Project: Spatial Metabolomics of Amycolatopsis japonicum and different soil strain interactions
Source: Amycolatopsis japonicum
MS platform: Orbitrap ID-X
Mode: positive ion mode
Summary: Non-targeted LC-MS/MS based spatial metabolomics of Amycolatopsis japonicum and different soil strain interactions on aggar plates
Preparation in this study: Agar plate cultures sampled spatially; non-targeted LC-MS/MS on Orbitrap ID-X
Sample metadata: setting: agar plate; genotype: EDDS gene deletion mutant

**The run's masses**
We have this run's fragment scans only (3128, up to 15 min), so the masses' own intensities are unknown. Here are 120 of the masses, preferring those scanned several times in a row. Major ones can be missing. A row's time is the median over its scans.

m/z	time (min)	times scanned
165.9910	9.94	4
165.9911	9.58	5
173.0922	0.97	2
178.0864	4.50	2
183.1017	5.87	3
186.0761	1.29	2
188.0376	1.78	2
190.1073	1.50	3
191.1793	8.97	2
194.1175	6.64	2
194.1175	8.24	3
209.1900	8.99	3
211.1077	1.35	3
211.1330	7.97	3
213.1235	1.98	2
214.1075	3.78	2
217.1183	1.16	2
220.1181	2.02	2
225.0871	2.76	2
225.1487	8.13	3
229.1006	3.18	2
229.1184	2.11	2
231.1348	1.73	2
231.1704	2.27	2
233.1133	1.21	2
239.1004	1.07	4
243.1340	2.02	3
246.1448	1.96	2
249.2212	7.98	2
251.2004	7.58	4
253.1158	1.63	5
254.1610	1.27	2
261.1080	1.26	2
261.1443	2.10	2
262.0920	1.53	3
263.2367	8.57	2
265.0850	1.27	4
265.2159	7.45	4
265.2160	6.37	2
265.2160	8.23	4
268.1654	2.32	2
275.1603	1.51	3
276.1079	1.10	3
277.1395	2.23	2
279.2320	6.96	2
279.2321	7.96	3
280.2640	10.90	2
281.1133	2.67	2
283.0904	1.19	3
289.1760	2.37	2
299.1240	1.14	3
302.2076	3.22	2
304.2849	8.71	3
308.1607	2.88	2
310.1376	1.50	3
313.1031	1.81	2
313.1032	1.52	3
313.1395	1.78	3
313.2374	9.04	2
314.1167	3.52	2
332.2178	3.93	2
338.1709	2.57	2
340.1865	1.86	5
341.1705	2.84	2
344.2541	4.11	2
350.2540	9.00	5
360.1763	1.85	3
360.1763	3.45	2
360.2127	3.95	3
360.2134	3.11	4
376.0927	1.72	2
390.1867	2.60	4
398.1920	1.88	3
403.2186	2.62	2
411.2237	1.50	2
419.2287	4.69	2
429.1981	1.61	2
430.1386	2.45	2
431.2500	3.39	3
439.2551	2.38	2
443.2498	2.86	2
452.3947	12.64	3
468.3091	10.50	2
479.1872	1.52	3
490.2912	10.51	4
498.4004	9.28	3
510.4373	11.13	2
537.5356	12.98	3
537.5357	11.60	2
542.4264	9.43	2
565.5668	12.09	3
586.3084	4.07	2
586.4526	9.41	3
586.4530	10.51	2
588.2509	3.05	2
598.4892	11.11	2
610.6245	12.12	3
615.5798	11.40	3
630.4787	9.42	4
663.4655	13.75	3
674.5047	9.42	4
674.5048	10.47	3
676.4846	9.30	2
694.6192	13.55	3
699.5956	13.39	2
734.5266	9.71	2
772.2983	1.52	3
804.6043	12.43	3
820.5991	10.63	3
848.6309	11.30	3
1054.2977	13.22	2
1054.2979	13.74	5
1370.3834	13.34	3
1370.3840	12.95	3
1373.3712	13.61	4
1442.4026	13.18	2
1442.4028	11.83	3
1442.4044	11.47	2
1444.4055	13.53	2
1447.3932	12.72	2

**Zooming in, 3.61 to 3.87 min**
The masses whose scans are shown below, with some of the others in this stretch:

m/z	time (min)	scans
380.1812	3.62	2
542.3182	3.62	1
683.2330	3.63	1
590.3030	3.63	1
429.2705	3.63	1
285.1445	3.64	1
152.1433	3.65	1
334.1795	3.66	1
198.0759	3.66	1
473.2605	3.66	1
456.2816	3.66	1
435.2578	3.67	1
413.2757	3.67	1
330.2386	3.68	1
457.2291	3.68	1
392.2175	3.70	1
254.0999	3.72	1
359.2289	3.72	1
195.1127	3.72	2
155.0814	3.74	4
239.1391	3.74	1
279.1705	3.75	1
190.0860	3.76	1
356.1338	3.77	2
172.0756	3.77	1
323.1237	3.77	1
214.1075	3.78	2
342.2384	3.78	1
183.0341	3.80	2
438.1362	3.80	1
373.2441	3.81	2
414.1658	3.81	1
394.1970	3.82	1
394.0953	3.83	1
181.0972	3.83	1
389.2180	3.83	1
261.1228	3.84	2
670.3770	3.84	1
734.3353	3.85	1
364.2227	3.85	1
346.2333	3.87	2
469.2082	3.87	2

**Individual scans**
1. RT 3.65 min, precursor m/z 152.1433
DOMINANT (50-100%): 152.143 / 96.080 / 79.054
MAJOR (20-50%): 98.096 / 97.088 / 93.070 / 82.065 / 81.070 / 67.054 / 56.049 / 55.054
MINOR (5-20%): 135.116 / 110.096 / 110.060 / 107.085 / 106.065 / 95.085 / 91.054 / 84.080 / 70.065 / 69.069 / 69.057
The ion is C10H18N+. Confidence 1.00.
Assigned peaks:
55.054 C4H7+
56.049 C3H6N+
67.054 C5H7+
69.069 C5H9+
70.065 C4H8N+
79.054 C6H7+
81.070 C6H9+
82.065 C5H8N+
84.080 C5H10N+
93.070 C7H9+
95.085 C7H11+
96.080 C6H10N+
98.096 C6H12N+
107.085 C8H11+
110.096 C7H12N+
135.116 C10H15+
152.143 C10H18N+ (precursor)

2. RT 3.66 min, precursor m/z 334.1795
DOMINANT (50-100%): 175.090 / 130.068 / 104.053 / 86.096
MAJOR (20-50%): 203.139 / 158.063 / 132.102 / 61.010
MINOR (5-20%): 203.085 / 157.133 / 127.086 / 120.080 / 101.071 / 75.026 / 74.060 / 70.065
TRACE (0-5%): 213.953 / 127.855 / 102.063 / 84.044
C14H28N3O4S+; most likely C14H27N3O4S as [M+H]+. No structure assigned. Confidence 0.99.
Assigned peaks:
61.010 C2H5S+
70.065 C4H8N+
74.060 C3H8NO+
75.026 C3H7S+
86.096 C5H12N+
101.071 C4H9N2O+
104.053 C4H10NS+
120.080 C8H10N+
127.086 C6H11N2O+
130.068 C6H12NS+
132.102 C6H14NO2+
157.133 C8H17N2O+
158.063 C7H12NOS+
175.090 C7H15N2OS+
203.085 C8H15N2O2S+
203.139 C9H19N2O3+
Chance of each structure for C14H27N3O4S [M+H]+:
Met-Ala-Leu, CSCCC(N)C(=O)NC(C)C(=O)NC(CC(C)C)C(=O)O: 0.20
Met-Ala-Ile, CCC(C)C(NC(=O)C(C)NC(=O)C(N)CCSC)C(=O)O: 0.03
other: 0.77

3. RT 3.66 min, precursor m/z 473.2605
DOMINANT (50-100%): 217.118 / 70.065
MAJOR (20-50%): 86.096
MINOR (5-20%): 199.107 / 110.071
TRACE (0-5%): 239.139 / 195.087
The ion is C21H37N4O8+. Confidence 0.99. Likely class: Polypeptides.
Assigned peaks:
70.065 C4H8N+
86.096 C5H12N+
110.071 C5H8N3+
195.087 C8H11N4O2+
199.107 C9H15N2O3+
217.118 C9H17N2O4+

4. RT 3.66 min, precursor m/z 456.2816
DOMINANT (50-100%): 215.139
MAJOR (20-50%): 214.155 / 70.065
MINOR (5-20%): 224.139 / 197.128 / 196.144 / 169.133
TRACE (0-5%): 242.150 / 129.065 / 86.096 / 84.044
The ion is C21H38N5O6+. Confidence 1.00.
Assigned peaks:
70.065 C4H8N+
84.044 C4H6NO+
86.096 C5H12N+
129.065 C5H9N2O2+
169.133 C9H17N2O+
196.144 C10H18N3O+
197.128 C10H17N2O2+
214.155 C10H20N3O2+
215.139 C10H19N2O3+
224.139 C11H18N3O2+
242.150 C11H20N3O3+

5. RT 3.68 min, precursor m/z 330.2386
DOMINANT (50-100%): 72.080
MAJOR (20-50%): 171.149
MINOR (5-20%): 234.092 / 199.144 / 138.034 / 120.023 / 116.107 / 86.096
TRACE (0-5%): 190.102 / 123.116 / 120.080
C16H32N3O4+; most likely C16H31N3O4 as [M+H]+. No structure assigned. Confidence 0.94.
Assigned peaks:
72.080 C4H10N+
86.096 C5H12N+
116.107 C6H14NO+
123.116 C9H15+
171.149 C9H19N2O+
199.144 C10H19N2O2+
Chance of each structure for C16H31N3O4 [M+H]+:
Val-Val-Leu, CC(C)CC(NC(=O)C(NC(=O)C(N)C(C)C)C(C)C)C(=O)O: 0.29
Val-Val-Ile, CCC(C)C(NC(=O)C(NC(=O)C(N)C(C)C)C(C)C)C(=O)O: 0.18
other: 0.53

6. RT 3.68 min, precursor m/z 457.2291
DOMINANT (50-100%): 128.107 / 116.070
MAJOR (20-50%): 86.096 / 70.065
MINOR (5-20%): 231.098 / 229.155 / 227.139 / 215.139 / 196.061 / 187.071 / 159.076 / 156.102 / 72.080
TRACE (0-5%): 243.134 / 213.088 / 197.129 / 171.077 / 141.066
Ion formula probably C20H33N4O8+. Confidence 0.51.
Assigned peaks:
70.065 C4H8N+
72.080 C4H10N+
86.096 C5H12N+
116.070 C5H10NO2+
128.107 C7H14NO+
141.066 C6H9N2O2+
156.102 C8H14NO2+
159.076 C6H11N2O3+
187.071 C7H11N2O4+
196.061 C9H10NO4+
215.139 C10H19N2O3+
227.139 C11H19N2O3+
229.155 C11H21N2O3+
231.098 C9H15N2O5+

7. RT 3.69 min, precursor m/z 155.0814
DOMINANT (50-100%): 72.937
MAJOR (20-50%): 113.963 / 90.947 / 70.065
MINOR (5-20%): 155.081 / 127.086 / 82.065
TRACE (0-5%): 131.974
Ion formula probably C7H11N2O2+. Some main peaks are unassigned, so the spectrum may be mixed.

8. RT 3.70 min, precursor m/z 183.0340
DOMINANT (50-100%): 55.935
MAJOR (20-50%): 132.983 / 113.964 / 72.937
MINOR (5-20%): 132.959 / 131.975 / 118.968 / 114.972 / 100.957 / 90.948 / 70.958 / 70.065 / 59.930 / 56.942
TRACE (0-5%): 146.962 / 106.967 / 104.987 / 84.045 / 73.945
Reads as inorganic or metal-containing ion. Confidence 0.80.

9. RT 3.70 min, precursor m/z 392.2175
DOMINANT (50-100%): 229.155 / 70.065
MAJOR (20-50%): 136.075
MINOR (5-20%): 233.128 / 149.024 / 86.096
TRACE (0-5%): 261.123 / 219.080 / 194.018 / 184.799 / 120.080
Tentatively Tyr-Pro-Ile, CCC(C)C(NC(=O)C1CCCN1C(=O)C(N)Cc1ccc(O)cc1)C(=O)O or a related isomer (C20H29N3O5, [M+H]+). Confidence 0.53.
Assigned peaks:
70.065 C4H8N+
86.096 C5H12N+
136.075 C8H10NO+
149.024 C8H5O3+
229.155 C11H21N2O3+
233.128 C13H17N2O2+
261.123 C14H17N2O3+
Chance of each structure for C20H29N3O5 [M+H]+:
Tyr-Pro-Ile, CCC(C)C(NC(=O)C1CCCN1C(=O)C(N)Cc1ccc(O)cc1)C(=O)O: 0.19
Tyr-Pro-Leu, CC(C)CC(NC(=O)C1CCCN1C(=O)C(N)Cc1ccc(O)cc1)C(=O)O: 0.18
other: 0.63

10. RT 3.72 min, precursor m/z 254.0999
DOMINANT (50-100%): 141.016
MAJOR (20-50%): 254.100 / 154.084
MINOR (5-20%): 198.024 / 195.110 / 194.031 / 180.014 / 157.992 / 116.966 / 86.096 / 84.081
C10H17NNaO5+; most likely C10H17NO5 as [M+Na]+. No structure assigned. Confidence 0.98. Likely class: Carboxylic acids and derivatives.
Assigned peaks:
84.081 C5H10N+
86.096 C5H12N+
141.016 C4H6NaO4+
154.084 C6H13NNaO2+
254.100 C10H17NNaO5+ (precursor)
Chance of each structure for C10H17NO5 [M+Na]+:
N-succinyl-leucine, CC(C)CC(NC(=O)CCC(=O)O)C(=O)O: 0.21
2-(3-carboxypropanoylamino)-3-methylpentanoic acid, CCC(C)C(NC(=O)CCC(=O)O)C(=O)O: 0.09
other: 0.70

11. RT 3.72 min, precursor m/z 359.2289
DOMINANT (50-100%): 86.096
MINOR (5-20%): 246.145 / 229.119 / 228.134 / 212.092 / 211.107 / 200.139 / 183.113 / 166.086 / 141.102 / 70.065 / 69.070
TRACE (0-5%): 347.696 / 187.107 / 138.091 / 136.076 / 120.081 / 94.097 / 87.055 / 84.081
Tentatively Leu-Asn-Ile, CCC(C)C(NC(=O)C(CC(N)=O)NC(=O)C(N)CC(C)C)C(=O)O or a related isomer (C16H30N4O5, [M+H]+). Confidence 0.52.
Assigned peaks:
69.070 C5H9+
70.065 C4H8N+
84.081 C5H10N+
86.096 C5H12N+
87.055 C3H7N2O+
141.102 C7H13N2O+
166.086 C9H12NO2+
183.113 C9H15N2O2+
200.139 C9H18N3O2+
211.107 C10H15N2O3+
212.092 C10H14NO4+
228.134 C10H18N3O3+
246.145 C10H20N3O4+
Chance of each structure for C16H30N4O5 [M+H]+:
Leu-Asn-Ile, CCC(C)C(NC(=O)C(CC(N)=O)NC(=O)C(N)CC(C)C)C(=O)O: 0.17
Ile-Asn-Ile, CCC(C)C(N)C(=O)NC(CC(N)=O)C(=O)NC(C(=O)O)C(C)CC: 0.12
Ile-Asn-Leu, CCC(C)C(N)C(=O)NC(CC(N)=O)C(=O)NC(CC(C)C)C(=O)O: 0.07
Leu-Asn-Leu, CC(C)CC(N)C(=O)NC(CC(N)=O)C(=O)NC(CC(C)C)C(=O)O: 0.06
other: 0.58

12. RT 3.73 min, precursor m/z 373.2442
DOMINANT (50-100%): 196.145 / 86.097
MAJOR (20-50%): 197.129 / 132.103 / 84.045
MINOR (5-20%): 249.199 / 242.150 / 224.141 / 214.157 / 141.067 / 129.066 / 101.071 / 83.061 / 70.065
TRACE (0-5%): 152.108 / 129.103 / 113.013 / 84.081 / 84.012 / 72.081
C17H33N4O5+; most likely C17H32N4O5 as [M+H]+. No structure assigned. Confidence 0.98.
Assigned peaks:
70.065 C4H8N+
72.081 C4H10N+
83.061 C4H7N2+
84.045 C4H6NO+
84.081 C5H10N+
86.097 C5H12N+
101.071 C4H9N2O+
129.066 C5H9N2O2+
129.103 C6H13N2O+
132.103 C6H14NO2+
152.108 C9H14NO+
224.141 C13H20O3+•
242.150 C11H20N3O3+
Chance of each structure for C17H32N4O5 [M+H]+:
Gln-Ile-Leu, CCC(C)C(NC(=O)C(N)CCC(N)=O)C(=O)NC(CC(C)C)C(=O)O: 0.08
Gln-Leu-Ile, CCC(C)C(NC(=O)C(CC(C)C)NC(=O)C(N)CCC(N)=O)C(=O)O: 0.05
Gln-Leu-Leu, CC(C)CC(NC(=O)C(CC(C)C)NC(=O)C(N)CCC(N)=O)C(=O)O: 0.05
other: 0.82

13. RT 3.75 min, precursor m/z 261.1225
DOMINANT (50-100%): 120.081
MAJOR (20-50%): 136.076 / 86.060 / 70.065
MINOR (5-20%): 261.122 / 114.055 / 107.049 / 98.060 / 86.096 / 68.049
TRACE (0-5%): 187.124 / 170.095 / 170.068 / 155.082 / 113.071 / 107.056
C14H17N2O3+; most likely C14H16N2O3 as [M+H]+. No structure assigned. Confidence 0.94. Likely class: Carboxylic acids and derivatives.
Assigned peaks:
68.049 C4H6N+
70.065 C4H8N+
86.060 C4H8NO+
86.096 C5H12N+
98.060 C5H8NO+
107.049 C7H7O+
114.055 C5H8NO2+
120.081 C8H10N+
136.076 C8H10NO+
261.122 C14H17N2O3+ (precursor)

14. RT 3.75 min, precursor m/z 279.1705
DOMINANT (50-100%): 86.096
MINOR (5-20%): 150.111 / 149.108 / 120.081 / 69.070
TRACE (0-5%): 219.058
Tentatively H-Ile-Phe, CCC(C)C(N)C(=O)NC(Cc1ccccc1)C(=O)O or a related isomer (C15H22N2O3, [M+H]+). Confidence 0.66. Likely class: Carboxylic acids and derivatives.
Assigned peaks:
69.070 C5H9+
86.096 C5H12N+
120.081 C8H10N+
149.108 C9H13N2+
Chance of each structure for C15H22N2O3 [M+H]+:
H-Ile-Phe, CCC(C)C(N)C(=O)NC(Cc1ccccc1)C(=O)O: 0.37
other: 0.63

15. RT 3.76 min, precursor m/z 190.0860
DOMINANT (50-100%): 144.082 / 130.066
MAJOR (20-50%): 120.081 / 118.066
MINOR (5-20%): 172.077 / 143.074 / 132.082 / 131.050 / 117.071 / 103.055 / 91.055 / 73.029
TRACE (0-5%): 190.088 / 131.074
C11H12NO2+; most likely C11H11NO2 as [M+H]+. No structure assigned. A better scan would help confirm this. Confidence 0.86.
Assigned peaks:
73.029 C3H5O2+
91.055 C7H7+
103.055 C8H7+
117.071 C9H9+
118.066 C8H8N+
120.081 C8H10N+
130.066 C9H8N+
131.050 C9H7O+
132.082 C9H10N+
190.088 C11H12NO2+ (precursor)
Chance of each structure for C11H11NO2 [M+H]+:
2-hydroxy-3-(1H-indol-3-yl)propanal, O=CC(O)Cc1c[nH]c2ccccc12: 0.21
other: 0.79

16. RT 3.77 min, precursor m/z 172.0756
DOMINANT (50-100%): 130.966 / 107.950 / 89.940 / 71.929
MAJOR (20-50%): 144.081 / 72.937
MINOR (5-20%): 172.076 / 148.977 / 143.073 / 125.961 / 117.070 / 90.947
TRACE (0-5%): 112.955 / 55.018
The ion is C11H10NO+. Another ion of the same compound would help confirm this. Some main peaks are unassigned, so the spectrum may be mixed.

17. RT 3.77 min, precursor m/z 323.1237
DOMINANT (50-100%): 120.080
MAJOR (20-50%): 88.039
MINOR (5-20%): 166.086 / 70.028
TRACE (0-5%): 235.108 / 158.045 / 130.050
C15H19N2O6+; most likely C15H18N2O6 as [M+H]+. No structure assigned. Confidence 0.98.
Assigned peaks:
70.028 C3H4NO+
88.039 C3H6NO2+
120.080 C8H10N+
158.045 C6H8NO4+
166.086 C9H12NO2+
Chance of each structure for C15H18N2O6 [M+H]+:
CC(=O)NC(CC(=O)O)C(=O)NC(Cc1ccccc1)C(=O)O (in silico): 0.21
other: 0.79

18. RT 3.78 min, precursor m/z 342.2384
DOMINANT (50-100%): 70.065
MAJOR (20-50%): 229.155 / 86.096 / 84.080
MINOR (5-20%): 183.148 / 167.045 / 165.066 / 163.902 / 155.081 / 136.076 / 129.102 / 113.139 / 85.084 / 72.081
Tentatively diprotin A, CCC(C)C(N)C(=O)N1CCCC1C(=O)NC(C(=O)O)C(C)CC or a related isomer (C17H31N3O4, [M+H]+). Confidence 0.58. Likely class: Carboxylic acids and derivatives.
Assigned peaks:
70.065 C4H8N+
72.081 C4H10N+
84.080 C5H10N+
86.096 C5H12N+
129.102 C6H13N2O+
136.076 C8H10NO+
155.081 C7H11N2O2+
165.066 C8H9N2O2+
167.045 C7H7N2O3+
229.155 C11H21N2O3+

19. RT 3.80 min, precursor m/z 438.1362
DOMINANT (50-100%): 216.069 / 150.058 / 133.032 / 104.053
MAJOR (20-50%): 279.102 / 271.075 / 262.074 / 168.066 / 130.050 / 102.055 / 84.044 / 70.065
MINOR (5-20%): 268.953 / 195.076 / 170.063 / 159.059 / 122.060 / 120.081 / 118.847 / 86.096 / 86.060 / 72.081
C16H28N3O7S2+; most likely C16H27N3O7S2 as [M+H]+. No structure assigned. Confidence 0.95. Likely class: Carboxylic acids and derivatives.
Assigned peaks:
70.065 C4H8N+
72.081 C4H10N+
84.044 C4H6NO+
86.060 C4H8NO+
86.096 C5H12N+
102.055 C4H8NO2+
104.053 C4H10NS+
120.081 C8H10N+
122.060 C7H8NO+
130.050 C5H8NO3+
133.032 C5H9O2S+
150.058 C5H12NO2S+
159.059 C6H11N2OS+
168.066 C8H10NO3+
170.063 C8H12NOS+
195.076 C9H11N2O3+
216.069 C9H14NO3S+
262.074 C10H16NO5S+
268.953 C5H5N2O7S2+
Chance of each structure for C16H27N3O7S2 [M+H]+:
CSCCC(NC(=O)CCC(NC(=O)C(CCSC)NC=O)C(=O)O)C(=O)O (in silico): 0.18
other: 0.82

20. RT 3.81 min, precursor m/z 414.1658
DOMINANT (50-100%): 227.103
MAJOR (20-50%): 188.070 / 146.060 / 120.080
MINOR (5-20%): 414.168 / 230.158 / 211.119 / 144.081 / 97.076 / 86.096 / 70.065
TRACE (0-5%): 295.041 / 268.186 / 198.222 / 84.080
By mass alone: 120.080 C8H10N+, 97.076 C5H9N2+, 86.096 C5H12N+, 70.065 C4H8N+. Often a marker: 120.080 (phenylalanine immonium); isomers are possible. No confident formula. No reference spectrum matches.

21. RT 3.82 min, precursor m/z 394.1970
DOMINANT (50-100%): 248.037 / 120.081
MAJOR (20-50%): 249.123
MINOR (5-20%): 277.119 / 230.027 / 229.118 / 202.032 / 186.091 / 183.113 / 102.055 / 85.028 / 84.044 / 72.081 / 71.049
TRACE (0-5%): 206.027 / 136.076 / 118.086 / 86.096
C19H28N3O6+; most likely C19H27N3O6 as [M+H]+. No structure assigned. Confidence 0.94.
Assigned peaks:
71.049 C4H7O+
72.081 C4H10N+
84.044 C4H6NO+
85.028 C4H5O2+
102.055 C4H8NO2+
120.081 C8H10N+
183.113 C9H15N2O2+
186.091 C12H12NO+
229.118 C10H17N2O4+
249.123 C13H17N2O3+
277.119 C14H17N2O4+
Chance of each structure for C19H27N3O6 [M+H]+:
Phe-Glu-Val, CC(C)C(NC(=O)C(CCC(=O)O)NC(=O)C(N)Cc1ccccc1)C(=O)O: 0.24
Glu-Phe-Val, CC(C)C(NC(=O)C(Cc1ccccc1)NC(=O)C(N)CCC(=O)O)C(=O)O: 0.08
other: 0.68

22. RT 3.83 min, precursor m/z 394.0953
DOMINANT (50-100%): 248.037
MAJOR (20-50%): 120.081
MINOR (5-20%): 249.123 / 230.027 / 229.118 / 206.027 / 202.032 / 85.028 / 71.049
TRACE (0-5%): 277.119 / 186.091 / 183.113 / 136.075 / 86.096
Mass differences fit C6H10O4 to 248.037. By mass alone: 120.081 C8H10N+, 85.028 C4H5O2+, 71.049 C4H7O+. Often a marker: 120.081 (phenylalanine immonium); isomers are possible. No confident formula. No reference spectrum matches.

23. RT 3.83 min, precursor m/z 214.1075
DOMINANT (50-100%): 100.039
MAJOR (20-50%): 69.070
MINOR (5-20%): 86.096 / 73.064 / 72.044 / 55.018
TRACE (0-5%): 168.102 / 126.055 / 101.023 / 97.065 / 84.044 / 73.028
Tentatively 2-(3-carboxypropanoylamino)-3-methylpentanoic acid, CCC(C)C(NC(=O)CCC(=O)O)C(=O)O or a related isomer (C10H17NO5, [M+H-H2O]+). Confidence 0.65. Likely class: Carboxylic acids and derivatives.
Assigned peaks:
55.018 C3H3O+
69.070 C5H9+
72.044 C3H6NO+
73.028 C3H5O2+
73.064 C4H9O+
84.044 C4H6NO+
86.096 C5H12N+
97.065 C6H9O+
100.039 C4H6NO2+

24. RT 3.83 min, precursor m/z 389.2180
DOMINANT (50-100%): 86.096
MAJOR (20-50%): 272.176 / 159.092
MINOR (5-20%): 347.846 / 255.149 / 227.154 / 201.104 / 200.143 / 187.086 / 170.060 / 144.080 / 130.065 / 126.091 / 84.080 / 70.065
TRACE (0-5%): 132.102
Tentatively CCC(C)C(NC(=O)C(N)Cc1c[nH]c2ccccc12)C(=O)NC(C)C(=O)O or a related isomer (C20H28N4O4, [M+H]+). Confidence 0.51.
Assigned peaks:
70.065 C4H8N+
84.080 C5H10N+
86.096 C5H12N+
126.091 C7H12NO+
130.065 C9H8N+
132.102 C6H14NO2+
144.080 C10H10N+
159.092 C10H11N2+
170.060 C11H8NO+
187.086 C11H11N2O+
200.143 C14H18N+
227.154 C15H19N2+
255.149 C16H19N2O+

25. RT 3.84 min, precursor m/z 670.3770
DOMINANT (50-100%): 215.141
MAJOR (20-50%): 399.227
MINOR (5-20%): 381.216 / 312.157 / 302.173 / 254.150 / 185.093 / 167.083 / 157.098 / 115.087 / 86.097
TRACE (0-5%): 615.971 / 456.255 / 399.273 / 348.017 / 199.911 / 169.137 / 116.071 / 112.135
By mass alone: 115.087 C5H11N2O+, 86.097 C5H12N+. Often a marker: 86.097 (leucine or isoleucine immonium); isomers are possible. No confident formula. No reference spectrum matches.

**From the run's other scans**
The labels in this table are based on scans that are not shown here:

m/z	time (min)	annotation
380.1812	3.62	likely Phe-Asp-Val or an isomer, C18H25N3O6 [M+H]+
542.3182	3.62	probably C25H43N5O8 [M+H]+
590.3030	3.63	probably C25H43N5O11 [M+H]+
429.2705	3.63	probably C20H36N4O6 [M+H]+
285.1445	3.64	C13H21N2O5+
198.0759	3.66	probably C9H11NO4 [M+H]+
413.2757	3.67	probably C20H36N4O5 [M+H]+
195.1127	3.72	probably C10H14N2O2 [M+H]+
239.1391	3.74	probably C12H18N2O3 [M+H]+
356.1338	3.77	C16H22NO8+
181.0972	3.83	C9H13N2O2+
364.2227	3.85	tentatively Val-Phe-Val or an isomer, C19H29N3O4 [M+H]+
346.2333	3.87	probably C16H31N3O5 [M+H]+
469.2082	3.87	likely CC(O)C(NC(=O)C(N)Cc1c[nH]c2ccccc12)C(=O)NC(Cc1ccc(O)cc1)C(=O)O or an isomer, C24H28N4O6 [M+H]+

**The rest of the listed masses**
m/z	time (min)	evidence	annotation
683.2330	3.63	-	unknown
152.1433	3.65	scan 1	C10H18N+
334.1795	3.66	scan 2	probably C14H27N3O4S [M+H]+
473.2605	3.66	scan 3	C21H37N4O8+
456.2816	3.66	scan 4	C21H38N5O6+
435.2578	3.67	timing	probably [M+Na]+ of the molecule that gives 413.2757 (C20H36N4O5)
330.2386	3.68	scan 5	probably C16H31N3O4 [M+H]+
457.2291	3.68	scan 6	tentatively C20H33N4O8+
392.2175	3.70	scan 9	tentatively Tyr-Pro-Ile or an isomer, C20H29N3O5 [M+H]+
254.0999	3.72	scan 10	probably C10H17NO5 [M+Na]+
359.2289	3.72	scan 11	tentatively Leu-Asn-Ile or an isomer, C16H30N4O5 [M+H]+
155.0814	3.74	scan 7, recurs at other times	tentatively C7H11N2O2+ (the spectrum may be mixed) (perhaps background, or a peak's tail)
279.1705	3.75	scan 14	tentatively H-Ile-Phe or an isomer, C15H22N2O3 [M+H]+
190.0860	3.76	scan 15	probably C11H11NO2 [M+H]+
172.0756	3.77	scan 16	probably C11H10NO+ (the spectrum may be mixed)
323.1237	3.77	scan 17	probably C15H18N2O6 [M+H]+
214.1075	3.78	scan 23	tentatively 2-(3-carboxypropanoylamino)-3-methylpentanoic acid or an isomer, C10H17NO5 [M+H-H2O]+
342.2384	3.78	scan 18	tentatively diprotin A or an isomer, C17H31N3O4 [M+H]+
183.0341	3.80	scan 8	probably an inorganic or metal-containing ion
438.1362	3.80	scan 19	probably C16H27N3O7S2 [M+H]+
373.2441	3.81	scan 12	probably C17H32N4O5 [M+H]+
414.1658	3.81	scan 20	unknown
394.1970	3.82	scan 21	probably C19H27N3O6 [M+H]+
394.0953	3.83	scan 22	unknown
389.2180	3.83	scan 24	tentatively CCC(C)C(NC(=O)C(N)Cc1c[nH]c2ccccc12)C(=O)NC(C)C(=O)O or an isomer, C20H28N4O4 [M+H]+
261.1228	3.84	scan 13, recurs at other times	probably C14H16N2O3 [M+H]+ (perhaps background, or a peak's tail)
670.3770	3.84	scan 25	unknown
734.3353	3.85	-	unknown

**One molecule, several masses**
- At 3.67 min, 2 masses probably come from one molecule, C20H36N4O5: 413.2757 [M+H]+ and 435.2578 [M+Na]+.